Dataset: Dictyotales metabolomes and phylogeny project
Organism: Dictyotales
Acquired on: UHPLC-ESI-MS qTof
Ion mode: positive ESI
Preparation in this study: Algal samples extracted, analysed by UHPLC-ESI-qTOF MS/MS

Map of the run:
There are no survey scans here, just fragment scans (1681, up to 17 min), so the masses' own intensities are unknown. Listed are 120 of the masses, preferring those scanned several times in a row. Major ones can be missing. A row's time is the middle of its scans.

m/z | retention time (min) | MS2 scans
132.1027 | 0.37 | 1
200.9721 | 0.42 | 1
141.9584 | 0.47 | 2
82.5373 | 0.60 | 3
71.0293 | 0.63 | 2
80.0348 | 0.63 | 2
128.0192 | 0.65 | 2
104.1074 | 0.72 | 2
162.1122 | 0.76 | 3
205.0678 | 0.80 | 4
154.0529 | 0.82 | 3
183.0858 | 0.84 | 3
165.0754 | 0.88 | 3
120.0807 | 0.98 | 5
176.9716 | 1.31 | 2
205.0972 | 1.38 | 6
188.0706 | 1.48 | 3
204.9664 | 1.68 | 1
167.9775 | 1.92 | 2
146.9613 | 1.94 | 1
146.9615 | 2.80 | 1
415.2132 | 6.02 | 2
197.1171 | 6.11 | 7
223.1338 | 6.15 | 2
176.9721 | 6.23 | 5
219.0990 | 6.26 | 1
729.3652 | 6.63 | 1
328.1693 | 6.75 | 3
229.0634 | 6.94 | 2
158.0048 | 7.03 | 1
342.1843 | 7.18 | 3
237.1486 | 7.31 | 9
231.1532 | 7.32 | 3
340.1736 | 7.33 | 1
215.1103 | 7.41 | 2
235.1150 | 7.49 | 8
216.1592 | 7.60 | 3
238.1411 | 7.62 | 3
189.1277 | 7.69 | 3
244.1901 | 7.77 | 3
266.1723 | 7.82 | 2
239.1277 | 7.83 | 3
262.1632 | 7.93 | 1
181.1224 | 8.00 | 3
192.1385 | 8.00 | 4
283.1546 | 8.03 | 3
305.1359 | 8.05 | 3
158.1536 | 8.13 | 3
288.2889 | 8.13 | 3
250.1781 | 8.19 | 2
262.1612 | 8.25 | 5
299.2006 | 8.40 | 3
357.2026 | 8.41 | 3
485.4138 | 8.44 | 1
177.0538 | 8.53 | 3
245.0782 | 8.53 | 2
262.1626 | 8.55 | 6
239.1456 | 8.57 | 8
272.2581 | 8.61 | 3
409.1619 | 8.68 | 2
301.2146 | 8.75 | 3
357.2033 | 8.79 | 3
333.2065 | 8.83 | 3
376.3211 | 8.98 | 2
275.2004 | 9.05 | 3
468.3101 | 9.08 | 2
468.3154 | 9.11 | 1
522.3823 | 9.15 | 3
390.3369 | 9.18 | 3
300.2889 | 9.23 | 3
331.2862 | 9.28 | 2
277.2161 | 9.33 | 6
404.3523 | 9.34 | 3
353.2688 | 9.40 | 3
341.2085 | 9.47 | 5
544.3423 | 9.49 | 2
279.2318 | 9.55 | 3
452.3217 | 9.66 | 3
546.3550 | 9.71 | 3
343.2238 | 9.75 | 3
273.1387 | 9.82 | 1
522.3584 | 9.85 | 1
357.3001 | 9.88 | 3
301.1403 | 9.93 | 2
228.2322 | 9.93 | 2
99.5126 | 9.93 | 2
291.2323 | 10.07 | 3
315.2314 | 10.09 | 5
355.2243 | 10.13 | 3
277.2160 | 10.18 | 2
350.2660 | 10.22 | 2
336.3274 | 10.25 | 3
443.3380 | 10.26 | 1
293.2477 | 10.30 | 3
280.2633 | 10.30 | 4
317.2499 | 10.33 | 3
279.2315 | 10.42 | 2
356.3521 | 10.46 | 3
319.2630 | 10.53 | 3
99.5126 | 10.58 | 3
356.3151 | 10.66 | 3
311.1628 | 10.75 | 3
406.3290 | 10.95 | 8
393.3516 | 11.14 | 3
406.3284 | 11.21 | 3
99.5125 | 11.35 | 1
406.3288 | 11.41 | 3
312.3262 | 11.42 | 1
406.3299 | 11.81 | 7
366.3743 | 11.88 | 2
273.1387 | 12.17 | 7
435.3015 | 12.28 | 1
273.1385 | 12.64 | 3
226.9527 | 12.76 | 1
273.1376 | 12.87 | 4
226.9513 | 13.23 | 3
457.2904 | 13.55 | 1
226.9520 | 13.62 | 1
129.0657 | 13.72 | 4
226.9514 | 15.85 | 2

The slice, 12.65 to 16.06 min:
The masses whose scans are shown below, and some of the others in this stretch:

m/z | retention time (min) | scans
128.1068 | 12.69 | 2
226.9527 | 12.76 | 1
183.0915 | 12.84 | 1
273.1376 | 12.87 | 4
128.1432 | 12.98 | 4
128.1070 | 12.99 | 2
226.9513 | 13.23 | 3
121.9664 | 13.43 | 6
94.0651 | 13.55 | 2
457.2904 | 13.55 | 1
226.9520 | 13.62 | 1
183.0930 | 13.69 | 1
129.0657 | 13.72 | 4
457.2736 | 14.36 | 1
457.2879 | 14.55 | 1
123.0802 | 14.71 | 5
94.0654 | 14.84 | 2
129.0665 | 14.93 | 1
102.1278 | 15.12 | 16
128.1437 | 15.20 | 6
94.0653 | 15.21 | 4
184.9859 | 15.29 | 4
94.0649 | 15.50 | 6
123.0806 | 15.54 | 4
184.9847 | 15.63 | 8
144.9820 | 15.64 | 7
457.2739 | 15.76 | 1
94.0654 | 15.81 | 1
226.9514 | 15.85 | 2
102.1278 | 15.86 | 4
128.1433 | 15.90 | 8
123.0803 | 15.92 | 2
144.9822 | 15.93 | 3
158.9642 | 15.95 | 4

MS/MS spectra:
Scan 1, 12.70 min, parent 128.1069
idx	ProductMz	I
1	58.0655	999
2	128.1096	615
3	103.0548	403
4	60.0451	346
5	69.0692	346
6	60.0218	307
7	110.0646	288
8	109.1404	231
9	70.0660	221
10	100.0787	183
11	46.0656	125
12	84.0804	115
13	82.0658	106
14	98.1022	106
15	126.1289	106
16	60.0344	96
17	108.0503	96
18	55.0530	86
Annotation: Composition C7H14NO+; not identified further.
Assigned peaks:
  46.0656: C2H8N+ (loss of C5H6O)
  58.0655: C3H8N+ (loss of C4H6O)
  60.0451: C2H6NO+ (loss of C5H8)
  69.0692: C5H9+ (loss of C2H5NO)
  70.0660: C4H8N+ (loss of C3H6O)
  82.0658: C5H8N+ (loss of C2H6O)
  84.0804: C5H10N+ (loss of C2H4O)

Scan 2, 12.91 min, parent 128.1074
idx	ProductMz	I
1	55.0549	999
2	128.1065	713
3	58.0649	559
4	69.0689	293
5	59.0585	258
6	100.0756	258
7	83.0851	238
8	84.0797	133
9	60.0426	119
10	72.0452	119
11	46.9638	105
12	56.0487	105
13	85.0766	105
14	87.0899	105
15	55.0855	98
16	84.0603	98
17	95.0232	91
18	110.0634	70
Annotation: Composition C7H14NO+; not identified further.
Assigned peaks:
  55.0549: C4H7+ (loss of C3H7NO)
  56.0487: C3H6N+ (loss of C4H8O)
  58.0649: C3H8N+ (loss of C4H6O)
  72.0452: C3H6NO+ (loss of C4H8)
  83.0851: C6H11+ (loss of CH3NO)
  100.0756: C5H10NO+ (loss of C2H4)
  128.1065: C7H14NO+ precursor
Ranked candidates:
  N-Cyclohexylformamide, O=CNC1CCCCC1 as [M+H]+: 0.05
  2-Aminoheptanoic acid, CCCCCC(N)C(=O)O as [M+H-H2O]+: 0.05
  Cyclohexanecarboxamide, NC(=O)C1CCCCC1 as [M+H]+: 0.04
  something else: 0.86

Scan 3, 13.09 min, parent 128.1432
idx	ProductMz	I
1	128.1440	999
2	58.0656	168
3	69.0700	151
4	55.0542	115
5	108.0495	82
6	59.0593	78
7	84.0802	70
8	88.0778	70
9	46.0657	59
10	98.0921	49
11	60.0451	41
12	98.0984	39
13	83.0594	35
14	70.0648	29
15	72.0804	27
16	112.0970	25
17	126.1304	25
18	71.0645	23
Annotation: C8H18N+; most likely C8H17N as [M+H]+. No structure assigned.
Assigned peaks:
  46.0657: C2H8N+ (loss of C6H10)
  55.0542: C4H7+ (loss of C4H11N)
  58.0656: C3H8N+ (loss of C5H10)
  69.0700: C5H9+ (loss of C3H9N)
  70.0648: C4H8N+ (loss of C4H10)
  72.0804: C4H10N+ (loss of C4H8)
  84.0802: C5H10N+ (loss of C3H8)
  128.1440: C8H18N+ precursor

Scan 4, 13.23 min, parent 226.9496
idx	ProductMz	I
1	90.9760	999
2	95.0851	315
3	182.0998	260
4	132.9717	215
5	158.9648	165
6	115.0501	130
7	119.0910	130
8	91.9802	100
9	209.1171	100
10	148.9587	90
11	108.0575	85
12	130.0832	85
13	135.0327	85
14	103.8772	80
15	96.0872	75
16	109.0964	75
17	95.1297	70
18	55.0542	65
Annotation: Formula: undetermined. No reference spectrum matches.

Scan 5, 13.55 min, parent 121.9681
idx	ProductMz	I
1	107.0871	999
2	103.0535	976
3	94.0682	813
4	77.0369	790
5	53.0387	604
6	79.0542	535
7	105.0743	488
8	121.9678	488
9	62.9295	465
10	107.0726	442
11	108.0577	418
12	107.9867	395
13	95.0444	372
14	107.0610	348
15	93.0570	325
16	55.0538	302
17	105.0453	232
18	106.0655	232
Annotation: Formula: undetermined. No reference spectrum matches.

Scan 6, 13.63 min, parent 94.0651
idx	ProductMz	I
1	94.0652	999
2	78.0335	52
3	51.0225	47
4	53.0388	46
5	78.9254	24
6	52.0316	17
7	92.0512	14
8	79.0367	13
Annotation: Composition C6H8N+; not identified further.
Assigned peaks:
  51.0225: C4H3+ (loss of C2H5N)
  53.0388: C4H5+ (loss of C2H3N)
  78.0335: C5H4N+ (loss of CH4)
  94.0652: C6H8N+ precursor

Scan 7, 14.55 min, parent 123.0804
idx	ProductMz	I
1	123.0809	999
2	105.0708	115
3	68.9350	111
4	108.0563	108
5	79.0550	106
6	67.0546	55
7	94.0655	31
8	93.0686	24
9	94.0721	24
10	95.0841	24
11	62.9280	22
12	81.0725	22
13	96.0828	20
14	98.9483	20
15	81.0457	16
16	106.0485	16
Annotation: Composition C8H11O+; not identified further.
Assigned peaks:
  67.0546: C5H7+ (loss of C3H4O)
  79.0550: C6H7+ (loss of C2H4O)
  105.0708: C8H9+ (loss of H2O)
  108.0563: C7H8O+•
  123.0809: C8H11O+ precursor

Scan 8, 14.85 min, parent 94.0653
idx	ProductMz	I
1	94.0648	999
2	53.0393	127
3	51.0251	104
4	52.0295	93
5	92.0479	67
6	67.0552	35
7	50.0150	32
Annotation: Best ion formula, uncertain: C6H8N+. A better scan would help confirm this.

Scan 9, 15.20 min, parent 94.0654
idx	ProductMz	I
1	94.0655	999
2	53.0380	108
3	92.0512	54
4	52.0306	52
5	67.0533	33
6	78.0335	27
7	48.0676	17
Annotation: Composition C6H8N+; not identified further.
Assigned peaks:
  53.0380: C4H5+ (loss of C2H3N)
  78.0335: C5H4N+ (loss of CH4)
  94.0655: C6H8N+ precursor

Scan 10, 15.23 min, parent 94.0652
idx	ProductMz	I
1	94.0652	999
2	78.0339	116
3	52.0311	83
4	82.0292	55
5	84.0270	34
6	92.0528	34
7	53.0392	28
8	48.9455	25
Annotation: Composition C6H8N+; not identified further.
Assigned peaks:
  53.0392: C4H5+ (loss of C2H3N)
  78.0339: C5H4N+ (loss of CH4)
  94.0652: C6H8N+ precursor
Ranked candidates:
  N-Methylpyridinium, C[n+]1ccccc1 as [M]+: 0.19
  2-Methylpyridine, Cc1ccccn1 as [M+H]+: 0.15
  4-Methylpyridine, Cc1ccncc1 as [M+H]+: 0.07
  something else: 0.59

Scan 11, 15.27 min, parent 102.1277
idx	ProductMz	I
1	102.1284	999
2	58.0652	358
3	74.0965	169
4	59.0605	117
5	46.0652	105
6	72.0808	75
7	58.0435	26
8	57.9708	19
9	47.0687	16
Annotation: Likely Triethylamine, CCN(CC)CC (C6H15N, [M+H]+). Class: Organonitrogen compounds.
Assigned peaks:
  46.0652: C2H8N+ (loss of C4H8)
  58.0652: C3H8N+ (loss of C3H8)
  72.0808: C4H10N+ (loss of C2H6)
  74.0965: C4H12N+ (loss of C2H4)
  102.1284: C6H16N+ precursor
Ranked candidates for C6H15N [M+H]+:
  Triethylamine, CCN(CC)CC: 0.82
  something else: 0.18

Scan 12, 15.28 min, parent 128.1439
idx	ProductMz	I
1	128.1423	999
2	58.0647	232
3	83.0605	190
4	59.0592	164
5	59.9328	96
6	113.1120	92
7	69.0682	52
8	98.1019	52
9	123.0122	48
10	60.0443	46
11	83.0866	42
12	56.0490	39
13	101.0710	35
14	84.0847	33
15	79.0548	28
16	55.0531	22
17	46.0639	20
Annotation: Losses from the precursor: C2H7N to 83.0866. Fragments with one fitting formula: 58.0647 C3H8N+, 56.0490 C3H6N+. Formula: undetermined. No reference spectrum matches.

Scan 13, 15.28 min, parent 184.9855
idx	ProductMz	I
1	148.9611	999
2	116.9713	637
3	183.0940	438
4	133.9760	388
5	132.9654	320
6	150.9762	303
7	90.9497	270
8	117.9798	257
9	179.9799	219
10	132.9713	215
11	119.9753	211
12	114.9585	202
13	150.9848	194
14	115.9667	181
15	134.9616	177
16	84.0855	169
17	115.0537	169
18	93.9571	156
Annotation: Reads as inorganic or metal-containing ion.

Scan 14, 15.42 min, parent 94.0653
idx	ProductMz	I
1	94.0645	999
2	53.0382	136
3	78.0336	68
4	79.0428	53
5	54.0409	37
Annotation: Composition C6H8N+; not identified further.
Assigned peaks:
  53.0382: C4H5+ (loss of C2H3N)
  78.0336: C5H4N+ (loss of CH4)
  94.0645: C6H8N+ precursor

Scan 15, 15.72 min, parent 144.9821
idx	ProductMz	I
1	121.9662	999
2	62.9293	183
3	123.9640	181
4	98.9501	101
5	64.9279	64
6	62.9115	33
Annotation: Reads as inorganic or metal-containing ion.

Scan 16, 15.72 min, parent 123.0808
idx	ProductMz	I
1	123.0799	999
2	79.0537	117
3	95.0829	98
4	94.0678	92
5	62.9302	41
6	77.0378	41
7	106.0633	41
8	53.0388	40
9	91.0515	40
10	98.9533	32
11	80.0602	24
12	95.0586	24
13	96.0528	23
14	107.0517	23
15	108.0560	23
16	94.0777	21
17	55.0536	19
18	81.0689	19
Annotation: Composition C8H11O+; not identified further. A better scan would help confirm this.

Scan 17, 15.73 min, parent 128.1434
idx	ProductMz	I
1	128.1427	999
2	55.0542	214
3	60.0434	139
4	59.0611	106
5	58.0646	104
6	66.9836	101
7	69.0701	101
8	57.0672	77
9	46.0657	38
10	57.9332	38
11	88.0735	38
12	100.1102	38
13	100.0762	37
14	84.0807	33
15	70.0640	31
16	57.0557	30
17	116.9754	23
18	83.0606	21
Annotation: C8H18N+; most likely C8H17N as [M+H]+. No structure assigned.

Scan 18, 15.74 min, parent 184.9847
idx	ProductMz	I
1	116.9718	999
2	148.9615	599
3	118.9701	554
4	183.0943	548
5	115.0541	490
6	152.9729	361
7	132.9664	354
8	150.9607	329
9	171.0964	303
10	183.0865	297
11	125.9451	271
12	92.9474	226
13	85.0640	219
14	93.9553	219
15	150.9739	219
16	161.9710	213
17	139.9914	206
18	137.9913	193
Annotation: Reads as inorganic or metal-containing ion.

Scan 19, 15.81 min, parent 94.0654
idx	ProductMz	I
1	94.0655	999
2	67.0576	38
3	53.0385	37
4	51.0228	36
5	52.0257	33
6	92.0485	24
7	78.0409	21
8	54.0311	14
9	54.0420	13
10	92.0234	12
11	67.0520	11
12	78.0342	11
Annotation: Composition C6H8N+; not identified further.

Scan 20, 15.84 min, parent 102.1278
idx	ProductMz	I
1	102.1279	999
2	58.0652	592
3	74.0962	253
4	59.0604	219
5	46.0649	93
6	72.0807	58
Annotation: Likely Triethylamine, CCN(CC)CC (C6H15N, [M+H]+). Class: Organonitrogen compounds.
Assigned peaks:
  46.0649: C2H8N+ (loss of C4H8)
  58.0652: C3H8N+ (loss of C3H8)
  72.0807: C4H10N+ (loss of C2H6)
  74.0962: C4H12N+ (loss of C2H4)
  102.1279: C6H16N+ precursor
Ranked candidates for C6H15N [M+H]+:
  Triethylamine, CCN(CC)CC: 0.82
  something else: 0.18

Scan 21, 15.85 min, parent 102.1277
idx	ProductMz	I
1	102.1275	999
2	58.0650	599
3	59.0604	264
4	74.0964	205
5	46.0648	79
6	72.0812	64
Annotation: Likely Triethylamine, CCN(CC)CC (C6H15N, [M+H]+). Class: Organonitrogen compounds.
Assigned peaks:
  46.0648: C2H8N+ (loss of C4H8)
  58.0650: C3H8N+ (loss of C3H8)
  72.0812: C4H10N+ (loss of C2H6)
  74.0964: C4H12N+ (loss of C2H4)
  102.1275: C6H16N+ precursor
Ranked candidates for C6H15N [M+H]+:
  Triethylamine, CCN(CC)CC: 0.82
  something else: 0.18

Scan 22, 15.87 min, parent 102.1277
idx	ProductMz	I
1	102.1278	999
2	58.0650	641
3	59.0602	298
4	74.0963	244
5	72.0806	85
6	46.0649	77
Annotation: Likely Triethylamine, CCN(CC)CC (C6H15N, [M+H]+). Class: Organonitrogen compounds.
Assigned peaks:
  46.0649: C2H8N+ (loss of C4H8)
  58.0650: C3H8N+ (loss of C3H8)
  72.0806: C4H10N+ (loss of C2H6)
  74.0963: C4H12N+ (loss of C2H4)
  102.1278: C6H16N+ precursor
Ranked candidates for C6H15N [M+H]+:
  Triethylamine, CCN(CC)CC: 0.82
  something else: 0.18

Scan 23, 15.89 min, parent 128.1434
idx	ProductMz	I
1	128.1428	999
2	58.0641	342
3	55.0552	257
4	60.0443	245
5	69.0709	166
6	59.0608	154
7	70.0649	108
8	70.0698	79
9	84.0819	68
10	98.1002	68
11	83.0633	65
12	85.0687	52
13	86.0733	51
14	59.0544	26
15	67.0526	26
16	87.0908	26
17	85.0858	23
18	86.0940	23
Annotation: Composition C8H18N+; not identified further. A better scan would help confirm this.

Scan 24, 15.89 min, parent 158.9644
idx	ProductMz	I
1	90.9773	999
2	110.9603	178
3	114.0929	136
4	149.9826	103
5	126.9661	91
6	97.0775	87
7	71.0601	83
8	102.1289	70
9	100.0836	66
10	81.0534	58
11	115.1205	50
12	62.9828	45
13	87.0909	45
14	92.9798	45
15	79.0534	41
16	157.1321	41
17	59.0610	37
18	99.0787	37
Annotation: Reads as salt cluster ion. A better scan would help confirm this.

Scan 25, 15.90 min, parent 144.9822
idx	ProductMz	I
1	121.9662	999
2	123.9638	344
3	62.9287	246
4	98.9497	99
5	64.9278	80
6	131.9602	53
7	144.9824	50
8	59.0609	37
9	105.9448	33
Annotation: Reads as inorganic or metal-containing ion.

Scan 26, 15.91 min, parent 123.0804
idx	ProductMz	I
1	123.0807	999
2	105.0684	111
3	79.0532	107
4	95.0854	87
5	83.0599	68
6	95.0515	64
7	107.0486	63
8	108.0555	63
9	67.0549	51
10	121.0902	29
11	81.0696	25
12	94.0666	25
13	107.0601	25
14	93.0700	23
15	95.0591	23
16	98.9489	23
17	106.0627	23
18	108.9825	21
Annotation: Composition C8H11O+; not identified further. A better scan would help confirm this.

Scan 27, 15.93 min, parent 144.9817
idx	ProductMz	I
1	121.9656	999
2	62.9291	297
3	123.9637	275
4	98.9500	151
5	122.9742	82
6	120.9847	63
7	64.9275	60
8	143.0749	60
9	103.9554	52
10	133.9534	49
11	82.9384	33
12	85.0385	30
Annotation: Reads as inorganic or metal-containing ion.

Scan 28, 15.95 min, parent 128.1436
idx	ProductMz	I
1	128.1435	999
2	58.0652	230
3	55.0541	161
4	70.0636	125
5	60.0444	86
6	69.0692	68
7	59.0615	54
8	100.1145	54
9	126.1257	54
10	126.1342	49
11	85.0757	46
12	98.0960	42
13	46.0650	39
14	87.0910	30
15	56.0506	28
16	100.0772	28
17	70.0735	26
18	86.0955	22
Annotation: Composition C8H18N+; not identified further. A better scan would help confirm this.

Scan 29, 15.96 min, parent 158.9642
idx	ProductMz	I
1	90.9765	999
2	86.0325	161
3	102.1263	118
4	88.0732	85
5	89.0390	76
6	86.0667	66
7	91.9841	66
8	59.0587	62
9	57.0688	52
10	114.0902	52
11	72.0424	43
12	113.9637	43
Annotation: Reads as salt cluster ion. A better scan would help confirm this.

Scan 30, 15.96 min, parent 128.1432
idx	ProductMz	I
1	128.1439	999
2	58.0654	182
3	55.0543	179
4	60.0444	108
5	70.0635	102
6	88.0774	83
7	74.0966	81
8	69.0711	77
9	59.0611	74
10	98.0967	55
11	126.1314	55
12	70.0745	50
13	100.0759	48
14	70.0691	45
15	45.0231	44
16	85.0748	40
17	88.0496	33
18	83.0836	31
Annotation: Composition C8H18N+; not identified further. A better scan would help confirm this.

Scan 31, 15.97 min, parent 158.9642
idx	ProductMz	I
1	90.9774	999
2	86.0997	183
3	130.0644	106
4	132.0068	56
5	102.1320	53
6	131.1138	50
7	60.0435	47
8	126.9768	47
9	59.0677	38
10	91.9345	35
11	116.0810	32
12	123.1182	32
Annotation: Reads as salt cluster ion. A better scan would help confirm this.

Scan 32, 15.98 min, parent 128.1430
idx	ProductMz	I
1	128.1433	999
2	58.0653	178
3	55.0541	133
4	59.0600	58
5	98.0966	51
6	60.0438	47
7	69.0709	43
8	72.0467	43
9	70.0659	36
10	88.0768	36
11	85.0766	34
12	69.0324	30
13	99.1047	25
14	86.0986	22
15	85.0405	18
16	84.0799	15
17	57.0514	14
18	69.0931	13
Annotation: C8H18N+; most likely C8H17N as [M+H]+. No structure assigned. A better scan would help confirm this.
Assigned peaks:
  55.0541: C4H7+ (loss of C4H11N)
  58.0653: C3H8N+ (loss of C5H10)
  69.0709: C5H9+ (loss of C3H9N)
  70.0659: C4H8N+ (loss of C4H10)
  98.0966: C6H12N+ (loss of C2H6)
  128.1433: C8H18N+ precursor

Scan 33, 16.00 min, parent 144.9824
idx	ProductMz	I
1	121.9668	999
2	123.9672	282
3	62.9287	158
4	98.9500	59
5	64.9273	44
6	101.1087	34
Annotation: Reads as inorganic or metal-containing ion.

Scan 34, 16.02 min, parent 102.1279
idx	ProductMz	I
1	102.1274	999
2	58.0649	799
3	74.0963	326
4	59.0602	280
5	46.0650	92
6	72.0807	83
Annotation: Likely Triethylamine, CCN(CC)CC (C6H15N, [M+H]+).
Assigned peaks:
  46.0650: C2H8N+ (loss of C4H8)
  58.0649: C3H8N+ (loss of C3H8)
  72.0807: C4H10N+ (loss of C2H6)
  74.0963: C4H12N+ (loss of C2H4)
  102.1274: C6H16N+ precursor
Ranked candidates for C6H15N [M+H]+:
  Triethylamine, CCN(CC)CC: 0.82
  something else: 0.18

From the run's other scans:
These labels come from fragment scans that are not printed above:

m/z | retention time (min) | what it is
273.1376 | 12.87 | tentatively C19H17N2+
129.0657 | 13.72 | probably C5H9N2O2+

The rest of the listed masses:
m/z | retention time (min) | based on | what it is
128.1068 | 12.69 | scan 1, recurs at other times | C7H14NO+ (perhaps background, or a peak's tail)
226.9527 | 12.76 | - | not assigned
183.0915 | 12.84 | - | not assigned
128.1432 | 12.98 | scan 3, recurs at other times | probably C8H17N [M+H]+ (perhaps background, or a peak's tail)
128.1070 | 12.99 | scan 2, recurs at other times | C7H14NO+ (perhaps background, or a peak's tail)
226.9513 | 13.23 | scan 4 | not assigned
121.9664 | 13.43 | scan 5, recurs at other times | not assigned (perhaps background, or a peak's tail)
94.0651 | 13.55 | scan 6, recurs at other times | C6H8N+ (perhaps background, or a peak's tail)
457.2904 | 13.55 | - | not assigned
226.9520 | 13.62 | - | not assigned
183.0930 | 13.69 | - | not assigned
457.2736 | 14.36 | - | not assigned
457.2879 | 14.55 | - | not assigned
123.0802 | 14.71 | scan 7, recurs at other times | C8H11O+ (perhaps background, or a peak's tail)
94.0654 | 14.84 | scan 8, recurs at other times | tentatively C6H8N+ (perhaps background, or a peak's tail)
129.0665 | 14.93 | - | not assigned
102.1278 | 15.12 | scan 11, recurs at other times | likely Triethylamine, C6H15N [M+H]+, usually a lab contaminant (perhaps background, or a peak's tail)
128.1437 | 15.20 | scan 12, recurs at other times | not assigned (perhaps background, or a peak's tail)
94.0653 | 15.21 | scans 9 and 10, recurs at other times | C6H8N+ (perhaps background, or a peak's tail)
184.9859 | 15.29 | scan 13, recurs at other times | probably an inorganic or metal-containing ion (perhaps background, or a peak's tail)
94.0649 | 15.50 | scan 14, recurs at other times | C6H8N+ (perhaps background, or a peak's tail)
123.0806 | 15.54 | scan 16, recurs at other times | probably C8H11O+ (perhaps background, or a peak's tail)
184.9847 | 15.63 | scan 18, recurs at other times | probably an inorganic or metal-containing ion (perhaps background, or a peak's tail)
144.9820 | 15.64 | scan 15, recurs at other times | probably an inorganic or metal-containing ion (perhaps background, or a peak's tail)
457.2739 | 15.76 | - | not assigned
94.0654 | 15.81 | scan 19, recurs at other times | probably C6H8N+ (perhaps background, or a peak's tail)
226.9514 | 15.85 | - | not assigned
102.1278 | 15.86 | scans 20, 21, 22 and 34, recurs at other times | likely Triethylamine, C6H15N [M+H]+, usually a lab contaminant (perhaps background, or a peak's tail)
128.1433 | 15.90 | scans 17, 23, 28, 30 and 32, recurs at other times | probably C8H17N [M+H]+ (perhaps background, or a peak's tail)
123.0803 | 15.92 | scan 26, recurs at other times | probably C8H11O+ (perhaps background, or a peak's tail)
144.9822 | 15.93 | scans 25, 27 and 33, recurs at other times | probably an inorganic or metal-containing ion (perhaps background, or a peak's tail)
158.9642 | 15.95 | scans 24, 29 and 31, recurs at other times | probably a salt cluster ion (perhaps background, or a peak's tail)